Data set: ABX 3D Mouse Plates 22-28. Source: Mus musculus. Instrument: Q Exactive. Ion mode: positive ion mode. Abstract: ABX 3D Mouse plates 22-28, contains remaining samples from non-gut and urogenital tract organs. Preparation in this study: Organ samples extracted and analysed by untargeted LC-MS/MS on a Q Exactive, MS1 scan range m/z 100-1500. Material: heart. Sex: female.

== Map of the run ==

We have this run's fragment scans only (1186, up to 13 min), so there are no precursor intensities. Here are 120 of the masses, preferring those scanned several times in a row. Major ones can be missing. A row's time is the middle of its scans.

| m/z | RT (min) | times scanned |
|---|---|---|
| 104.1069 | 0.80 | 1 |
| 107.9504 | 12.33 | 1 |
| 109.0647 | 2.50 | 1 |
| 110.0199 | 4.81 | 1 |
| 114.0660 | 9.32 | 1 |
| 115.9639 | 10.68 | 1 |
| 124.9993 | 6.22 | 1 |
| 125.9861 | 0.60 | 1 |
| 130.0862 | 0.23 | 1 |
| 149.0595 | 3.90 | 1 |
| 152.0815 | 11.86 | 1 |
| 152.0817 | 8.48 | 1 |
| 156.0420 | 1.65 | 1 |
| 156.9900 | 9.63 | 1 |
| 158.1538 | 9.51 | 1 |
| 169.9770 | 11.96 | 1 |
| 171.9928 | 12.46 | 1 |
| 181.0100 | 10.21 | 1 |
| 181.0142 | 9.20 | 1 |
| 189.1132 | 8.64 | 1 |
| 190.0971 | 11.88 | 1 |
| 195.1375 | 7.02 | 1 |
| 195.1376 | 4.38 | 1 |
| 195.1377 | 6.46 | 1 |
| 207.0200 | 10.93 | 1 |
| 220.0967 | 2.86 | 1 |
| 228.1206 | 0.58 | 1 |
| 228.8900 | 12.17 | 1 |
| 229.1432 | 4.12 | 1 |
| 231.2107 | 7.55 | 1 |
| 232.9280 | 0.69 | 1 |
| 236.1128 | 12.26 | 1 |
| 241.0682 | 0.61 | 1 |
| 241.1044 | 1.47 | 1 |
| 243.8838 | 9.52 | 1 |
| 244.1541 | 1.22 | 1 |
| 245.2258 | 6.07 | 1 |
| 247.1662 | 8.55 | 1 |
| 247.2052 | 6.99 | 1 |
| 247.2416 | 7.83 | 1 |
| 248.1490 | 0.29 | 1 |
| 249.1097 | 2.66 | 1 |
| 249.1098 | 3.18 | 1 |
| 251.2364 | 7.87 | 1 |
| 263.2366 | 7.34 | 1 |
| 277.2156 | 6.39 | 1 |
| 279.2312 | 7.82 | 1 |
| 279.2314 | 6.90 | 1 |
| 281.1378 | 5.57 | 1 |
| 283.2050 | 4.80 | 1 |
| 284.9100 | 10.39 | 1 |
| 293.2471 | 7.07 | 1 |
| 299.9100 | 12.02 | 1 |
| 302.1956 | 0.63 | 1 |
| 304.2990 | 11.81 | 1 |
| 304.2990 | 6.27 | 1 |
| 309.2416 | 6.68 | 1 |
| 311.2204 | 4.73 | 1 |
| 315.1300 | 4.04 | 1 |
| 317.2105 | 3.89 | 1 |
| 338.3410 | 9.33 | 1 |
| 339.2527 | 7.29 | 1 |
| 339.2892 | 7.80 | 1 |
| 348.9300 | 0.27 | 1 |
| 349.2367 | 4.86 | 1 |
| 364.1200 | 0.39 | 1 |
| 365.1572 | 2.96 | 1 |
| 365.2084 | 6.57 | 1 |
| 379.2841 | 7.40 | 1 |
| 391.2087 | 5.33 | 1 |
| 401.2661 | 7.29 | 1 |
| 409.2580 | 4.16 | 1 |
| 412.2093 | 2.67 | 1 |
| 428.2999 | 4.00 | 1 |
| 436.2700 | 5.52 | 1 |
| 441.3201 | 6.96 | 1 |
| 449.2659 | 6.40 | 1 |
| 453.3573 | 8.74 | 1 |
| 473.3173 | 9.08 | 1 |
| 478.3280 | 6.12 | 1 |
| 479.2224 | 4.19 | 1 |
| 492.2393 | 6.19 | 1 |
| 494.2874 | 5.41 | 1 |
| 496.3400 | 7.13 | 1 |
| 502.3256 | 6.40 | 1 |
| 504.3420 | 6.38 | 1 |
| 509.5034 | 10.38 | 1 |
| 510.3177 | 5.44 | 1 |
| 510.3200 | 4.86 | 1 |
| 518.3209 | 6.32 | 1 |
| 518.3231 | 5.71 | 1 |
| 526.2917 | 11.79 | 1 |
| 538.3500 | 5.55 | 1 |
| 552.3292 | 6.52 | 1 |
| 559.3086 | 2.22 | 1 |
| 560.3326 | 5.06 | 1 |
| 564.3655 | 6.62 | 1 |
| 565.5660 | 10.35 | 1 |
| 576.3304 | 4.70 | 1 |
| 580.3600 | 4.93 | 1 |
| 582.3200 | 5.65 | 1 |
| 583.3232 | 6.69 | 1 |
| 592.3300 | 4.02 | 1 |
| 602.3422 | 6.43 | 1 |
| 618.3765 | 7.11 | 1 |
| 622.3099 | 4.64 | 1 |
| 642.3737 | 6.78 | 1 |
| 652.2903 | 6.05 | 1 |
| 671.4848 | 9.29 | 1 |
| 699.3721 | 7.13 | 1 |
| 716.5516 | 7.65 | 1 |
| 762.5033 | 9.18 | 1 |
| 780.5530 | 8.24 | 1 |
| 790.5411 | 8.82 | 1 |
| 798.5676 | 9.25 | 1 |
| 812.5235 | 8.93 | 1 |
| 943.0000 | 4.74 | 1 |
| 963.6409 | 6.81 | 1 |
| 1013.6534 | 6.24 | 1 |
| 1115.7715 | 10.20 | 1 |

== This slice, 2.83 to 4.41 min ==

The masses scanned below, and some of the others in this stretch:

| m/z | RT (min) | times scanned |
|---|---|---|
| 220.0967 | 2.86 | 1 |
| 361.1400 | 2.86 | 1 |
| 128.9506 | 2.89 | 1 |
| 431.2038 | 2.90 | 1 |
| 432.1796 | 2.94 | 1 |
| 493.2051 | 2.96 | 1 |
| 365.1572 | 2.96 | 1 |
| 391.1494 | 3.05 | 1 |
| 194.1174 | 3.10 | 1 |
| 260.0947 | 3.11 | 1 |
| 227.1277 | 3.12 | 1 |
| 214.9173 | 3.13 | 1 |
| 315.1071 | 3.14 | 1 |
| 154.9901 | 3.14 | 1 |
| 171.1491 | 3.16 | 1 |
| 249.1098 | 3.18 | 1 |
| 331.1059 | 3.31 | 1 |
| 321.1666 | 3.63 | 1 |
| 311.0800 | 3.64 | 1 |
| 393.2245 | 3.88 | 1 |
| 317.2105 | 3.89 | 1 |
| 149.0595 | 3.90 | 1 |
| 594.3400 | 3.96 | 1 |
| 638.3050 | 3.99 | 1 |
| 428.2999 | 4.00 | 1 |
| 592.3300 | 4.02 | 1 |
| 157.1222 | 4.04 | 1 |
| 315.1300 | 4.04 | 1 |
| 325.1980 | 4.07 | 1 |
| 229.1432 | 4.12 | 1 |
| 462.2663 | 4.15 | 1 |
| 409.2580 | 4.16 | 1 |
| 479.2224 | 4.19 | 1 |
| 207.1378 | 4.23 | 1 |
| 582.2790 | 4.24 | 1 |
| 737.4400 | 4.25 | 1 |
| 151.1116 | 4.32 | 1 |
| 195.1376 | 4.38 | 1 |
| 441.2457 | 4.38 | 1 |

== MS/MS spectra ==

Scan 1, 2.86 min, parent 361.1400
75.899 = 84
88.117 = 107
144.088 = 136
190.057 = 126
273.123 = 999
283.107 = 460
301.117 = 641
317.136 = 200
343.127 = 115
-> Best ion formula, uncertain: C18H21N2O6+. A better scan would help confirm this.
Annotated peaks: m/z 273.123 C15H17N2O3+ loss of C3H4O3; m/z 283.107 C16H15N2O3+ loss of C2H6O3; m/z 301.117 C16H17N2O4+ loss of C2H4O2

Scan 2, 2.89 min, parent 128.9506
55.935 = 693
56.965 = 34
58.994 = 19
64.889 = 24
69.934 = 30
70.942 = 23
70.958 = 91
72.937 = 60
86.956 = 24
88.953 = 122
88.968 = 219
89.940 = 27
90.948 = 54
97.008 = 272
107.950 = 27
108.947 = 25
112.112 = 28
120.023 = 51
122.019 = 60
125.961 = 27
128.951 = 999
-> Reads as inorganic or metal-containing ion.

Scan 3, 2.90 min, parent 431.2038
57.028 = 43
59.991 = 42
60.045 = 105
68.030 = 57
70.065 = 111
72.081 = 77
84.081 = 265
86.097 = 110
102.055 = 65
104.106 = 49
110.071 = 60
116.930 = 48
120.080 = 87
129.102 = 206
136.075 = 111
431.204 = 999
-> Small ions: 129.102 C6H13N2O+, 120.080 C8H10N+, 110.071 C5H8N3+, 102.055 C4H8NO2+, 86.097 C5H12N+, 84.081 C5H10N+, 72.081 C4H10N+, 70.065 C4H8N+, 60.045 C2H6NO+. Commonly read as 120.080 (phenylalanine immonium), 110.071 (histidine immonium), 86.097 (leucine or isoleucine immonium), though other structures fit. No formula scored well. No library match.

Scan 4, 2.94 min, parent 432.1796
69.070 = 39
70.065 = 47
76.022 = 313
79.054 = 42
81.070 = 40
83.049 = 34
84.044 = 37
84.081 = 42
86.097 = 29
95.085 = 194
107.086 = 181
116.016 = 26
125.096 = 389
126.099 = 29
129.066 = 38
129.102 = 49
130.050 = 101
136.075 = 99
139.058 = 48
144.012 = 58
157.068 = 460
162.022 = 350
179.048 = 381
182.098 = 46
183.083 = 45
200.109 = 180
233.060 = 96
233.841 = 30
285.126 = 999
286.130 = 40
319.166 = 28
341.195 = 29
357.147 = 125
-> Ion C18H30N3O7S+, likely [M+H]+ of C18H29N3O7S; structure open. Likely class: Carboxylic acids and derivatives.
Annotated peaks: m/z 70.065 C4H8N+; m/z 76.022 C2H6NS+; m/z 79.054 C6H7+; m/z 84.081 C5H10N+; m/z 95.085 C7H11+; m/z 107.086 C8H11+; m/z 125.096 C8H13O+; m/z 129.102 C6H13N2O+; m/z 130.050 C5H8NO3+; m/z 136.075 C8H10NO+; m/z 139.058 C8H11S+; m/z 144.012 C5H6NO2S+; m/z 157.068 C8H13OS+; m/z 162.022 C5H8NO3S+; m/z 179.048 C5H11N2O3S+; m/z 183.083 C10H15OS+; m/z 200.109 C10H18NOS+; m/z 285.126 C13H21N2O3S+; m/z 357.147 C16H25N2O5S+ loss of C2H5NO2

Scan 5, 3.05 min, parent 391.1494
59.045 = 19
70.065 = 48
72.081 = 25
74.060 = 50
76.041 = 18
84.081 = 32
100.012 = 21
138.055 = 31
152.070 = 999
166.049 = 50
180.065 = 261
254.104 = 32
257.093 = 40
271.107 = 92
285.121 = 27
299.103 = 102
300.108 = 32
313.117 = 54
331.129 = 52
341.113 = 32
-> Ranked ion formulas (unconfirmed): C19H23N2O7+, score 0.79. Top candidate: [M+H]+ of C19H22N2O7. Under C19H23N2O7+: fragment formulas: 331.129 C17H19N2O5+, 313.117 C17H17N2O4+, 299.103 C16H15N2O4+, 271.107 C15H15N2O3+, 257.093 C14H13N2O3+, 180.065 C9H10NO3+, 166.049 C8H8NO3+, 152.070 C8H10NO2+, 74.060 C3H8NO+, 70.065 C4H8N+. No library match.

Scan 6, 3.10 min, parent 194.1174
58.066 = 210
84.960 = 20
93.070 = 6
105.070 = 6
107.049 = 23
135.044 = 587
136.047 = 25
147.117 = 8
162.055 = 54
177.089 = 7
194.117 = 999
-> [M]+ of C11H16NO2; best candidate, uncertain: (4-carboxyphenyl)methyl-trimethylazanium, C[N+](C)(C)Cc1ccc(C(=O)O)cc1.
Annotated peaks: m/z 58.066 C3H8N+; m/z 135.044 C8H7O2+ loss of C3H9N; m/z 194.117 C11H16NO2+ precursor
Chance of each structure for C11H16NO2 [M]+: 57% (4-carboxyphenyl)methyl-trimethylazanium, C[N+](C)(C)Cc1ccc(C(=O)O)cc1; 6% (3-carboxyphenyl)methyl-trimethylazanium, C[N+](C)(C)Cc1cccc(C(=O)O)c1; 37% not listed

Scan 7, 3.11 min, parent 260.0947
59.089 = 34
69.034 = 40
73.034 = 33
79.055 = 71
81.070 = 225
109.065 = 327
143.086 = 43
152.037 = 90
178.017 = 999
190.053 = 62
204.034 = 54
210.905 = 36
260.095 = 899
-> Ranked ion formulas (unconfirmed): C11H18NO4S+, score 0.55. Top candidate: [M+H]+ of C11H17NO4S. Under C11H18NO4S+: fragments: 190.053 C7H12NO3S+, 178.017 C5H8NO4S+, 152.037 C4H10NO3S+, 109.065 C7H9O+, 81.070 C6H9+, 79.055 C6H7+, 69.034 C4H5O+. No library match.

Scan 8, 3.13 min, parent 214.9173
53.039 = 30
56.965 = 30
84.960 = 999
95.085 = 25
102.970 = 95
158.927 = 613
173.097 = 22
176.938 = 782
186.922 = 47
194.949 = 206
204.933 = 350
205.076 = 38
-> Reads as inorganic or metal-containing ion.

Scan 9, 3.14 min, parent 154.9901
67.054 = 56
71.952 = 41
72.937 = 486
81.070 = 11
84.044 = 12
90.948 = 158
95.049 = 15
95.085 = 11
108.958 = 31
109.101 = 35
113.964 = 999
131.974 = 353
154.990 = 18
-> Reads as inorganic or metal-containing ion.

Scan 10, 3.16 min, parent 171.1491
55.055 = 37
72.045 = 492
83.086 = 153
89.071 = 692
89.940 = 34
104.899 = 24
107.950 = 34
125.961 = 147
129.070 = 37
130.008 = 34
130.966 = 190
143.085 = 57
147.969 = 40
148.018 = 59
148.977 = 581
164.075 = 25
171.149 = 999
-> [M+H]+ of C9H18N2O; best candidate, uncertain: 3-Cyclohexyl-1,1-dimethylurea, CN(C)C(=O)NC1CCCCC1.
Annotated peaks: m/z 55.055 C4H7+; m/z 72.045 C3H6NO+ loss of C6H13N; m/z 83.086 C6H11+ loss of C3H8N2O; m/z 89.071 C3H9N2O+ loss of C6H10; m/z 171.149 C9H19N2O+ precursor
Chance of each structure for C9H18N2O [M+H]+: 59% 3-Cyclohexyl-1,1-dimethylurea, CN(C)C(=O)NC1CCCCC1; 41% not listed

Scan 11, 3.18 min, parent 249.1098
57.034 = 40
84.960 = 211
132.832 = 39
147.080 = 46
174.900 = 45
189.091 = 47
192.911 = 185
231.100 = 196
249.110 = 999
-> Best ion formula, uncertain: C12H18NaO4+. A better scan would help confirm this.

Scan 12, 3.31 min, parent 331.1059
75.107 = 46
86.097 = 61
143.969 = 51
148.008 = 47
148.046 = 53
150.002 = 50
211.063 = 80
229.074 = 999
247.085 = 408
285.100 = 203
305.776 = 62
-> Mass differences fit CH2O2 to 285.100. Small ions: 86.097 C5H12N+. No formula scored well. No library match.

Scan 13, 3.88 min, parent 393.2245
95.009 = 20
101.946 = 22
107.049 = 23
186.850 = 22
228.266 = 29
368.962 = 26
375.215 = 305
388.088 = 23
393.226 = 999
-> Ion C20H34NaO6+, likely [M+Na]+ of C20H34O6; structure open.
Annotated peaks: m/z 107.049 C7H7O+; m/z 375.215 C20H32NaO5+ loss of H2O; m/z 393.226 C20H34NaO6+ precursor
Chance of each structure for C20H34O6 [M+Na]+: 29% 6-keto-PGF1a, CCCCCC(O)C=CC1C(O)CC(O)C1CC(=O)CCCCC(=O)O; 7% Kalmanol, CC1(O)CC2(O)CC(O)C3(O)C(CC(O)C3(C)C)C(C)(O)C3CCC1C32; 5% grayanotoxin III, CC1(O)CC23CC(O)C4(O)C(CC(O)C4(C)C)C(C)(O)C2CCC1C3O; 59% not listed

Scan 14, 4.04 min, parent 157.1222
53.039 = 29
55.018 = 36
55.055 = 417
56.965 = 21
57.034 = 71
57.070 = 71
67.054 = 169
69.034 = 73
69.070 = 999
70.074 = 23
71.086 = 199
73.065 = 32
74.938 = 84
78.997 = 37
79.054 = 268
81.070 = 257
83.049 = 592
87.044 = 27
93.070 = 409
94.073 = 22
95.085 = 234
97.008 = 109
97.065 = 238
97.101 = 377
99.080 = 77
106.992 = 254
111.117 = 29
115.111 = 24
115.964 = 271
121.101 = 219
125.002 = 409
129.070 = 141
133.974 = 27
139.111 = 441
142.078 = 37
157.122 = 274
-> Ion C9H17O2+, likely [M+H]+ of C9H16O2; structure open.
Annotated peaks: m/z 55.055 C4H7+; m/z 57.034 C3H5O+; m/z 57.070 C4H9+; m/z 67.054 C5H7+ loss of C4H10O2; m/z 69.034 C4H5O+ loss of C5H12O; m/z 69.070 C5H9+ loss of C4H8O2; m/z 71.086 C5H11+ loss of C4H6O2; m/z 79.054 C6H7+; m/z 81.070 C6H9+ loss of C3H8O2; m/z 83.049 C5H7O+ loss of C4H10O; m/z 93.070 C7H9+; m/z 95.085 C7H11+ loss of C2H6O2; m/z 97.065 C6H9O+ loss of C3H8O; m/z 97.101 C7H13+ loss of C2H4O2; m/z 99.080 C6H11O+ loss of C3H6O; m/z 121.101 C9H13+ loss of 2 H2O; m/z 139.111 C9H15O+ loss of H2O; m/z 157.122 C9H17O2+ precursor
Chance of each structure for C9H16O2 [M+H]+: 10% Delta-nonalactone, CCCCC1CCCC(=O)O1; 90% not listed

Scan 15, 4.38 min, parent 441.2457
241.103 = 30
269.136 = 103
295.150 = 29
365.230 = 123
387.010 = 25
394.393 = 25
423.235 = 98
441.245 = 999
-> Mass differences fit H2O to 423.235. No formula scored well. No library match.

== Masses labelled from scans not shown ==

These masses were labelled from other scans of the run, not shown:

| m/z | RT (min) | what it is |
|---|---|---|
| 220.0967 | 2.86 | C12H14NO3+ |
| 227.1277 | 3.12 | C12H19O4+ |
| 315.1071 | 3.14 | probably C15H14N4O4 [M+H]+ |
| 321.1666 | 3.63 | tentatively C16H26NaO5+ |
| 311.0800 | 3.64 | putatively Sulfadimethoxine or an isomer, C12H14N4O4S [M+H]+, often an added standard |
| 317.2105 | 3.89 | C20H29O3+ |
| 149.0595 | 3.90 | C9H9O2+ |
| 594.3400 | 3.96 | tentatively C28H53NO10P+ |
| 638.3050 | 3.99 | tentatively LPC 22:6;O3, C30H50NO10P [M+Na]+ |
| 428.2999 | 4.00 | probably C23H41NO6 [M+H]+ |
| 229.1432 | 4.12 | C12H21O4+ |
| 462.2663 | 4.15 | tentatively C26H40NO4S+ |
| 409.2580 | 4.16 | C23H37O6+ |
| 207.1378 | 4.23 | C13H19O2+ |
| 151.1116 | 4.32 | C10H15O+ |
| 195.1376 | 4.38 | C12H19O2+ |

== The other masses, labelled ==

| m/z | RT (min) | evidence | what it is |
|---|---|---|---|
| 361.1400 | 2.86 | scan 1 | tentatively C18H21N2O6+ |
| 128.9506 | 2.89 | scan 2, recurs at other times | probably an inorganic or metal-containing ion (perhaps background, or a peak's tail) |
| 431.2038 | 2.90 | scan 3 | unknown |
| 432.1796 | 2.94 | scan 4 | probably C18H29N3O7S [M+H]+ |
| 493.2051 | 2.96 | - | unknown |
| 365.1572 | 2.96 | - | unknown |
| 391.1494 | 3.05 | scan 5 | unknown |
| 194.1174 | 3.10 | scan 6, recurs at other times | tentatively (4-carboxyphenyl)methyl-trimethylazanium, C11H16NO2 [M]+, usually a lab contaminant (perhaps background, or a peak's tail) |
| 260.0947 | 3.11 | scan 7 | unknown |
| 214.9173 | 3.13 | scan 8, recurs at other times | probably an inorganic or metal-containing ion (perhaps background, or a peak's tail) |
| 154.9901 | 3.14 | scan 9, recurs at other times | probably an inorganic or metal-containing ion (perhaps background, or a peak's tail) |
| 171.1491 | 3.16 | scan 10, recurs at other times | tentatively 3-Cyclohexyl-1,1-dimethylurea, C9H18N2O [M+H]+ (perhaps background, or a peak's tail) |
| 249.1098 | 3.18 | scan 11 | tentatively C12H18NaO4+ |
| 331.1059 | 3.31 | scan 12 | unknown |
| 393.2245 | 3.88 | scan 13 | probably C20H34O6 [M+Na]+ |
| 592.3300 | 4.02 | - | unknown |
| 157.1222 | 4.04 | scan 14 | probably C9H16O2 [M+H]+ |
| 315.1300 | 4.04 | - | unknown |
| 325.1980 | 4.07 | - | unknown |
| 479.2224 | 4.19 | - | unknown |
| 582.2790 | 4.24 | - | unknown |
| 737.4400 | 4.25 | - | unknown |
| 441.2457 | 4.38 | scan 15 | unknown |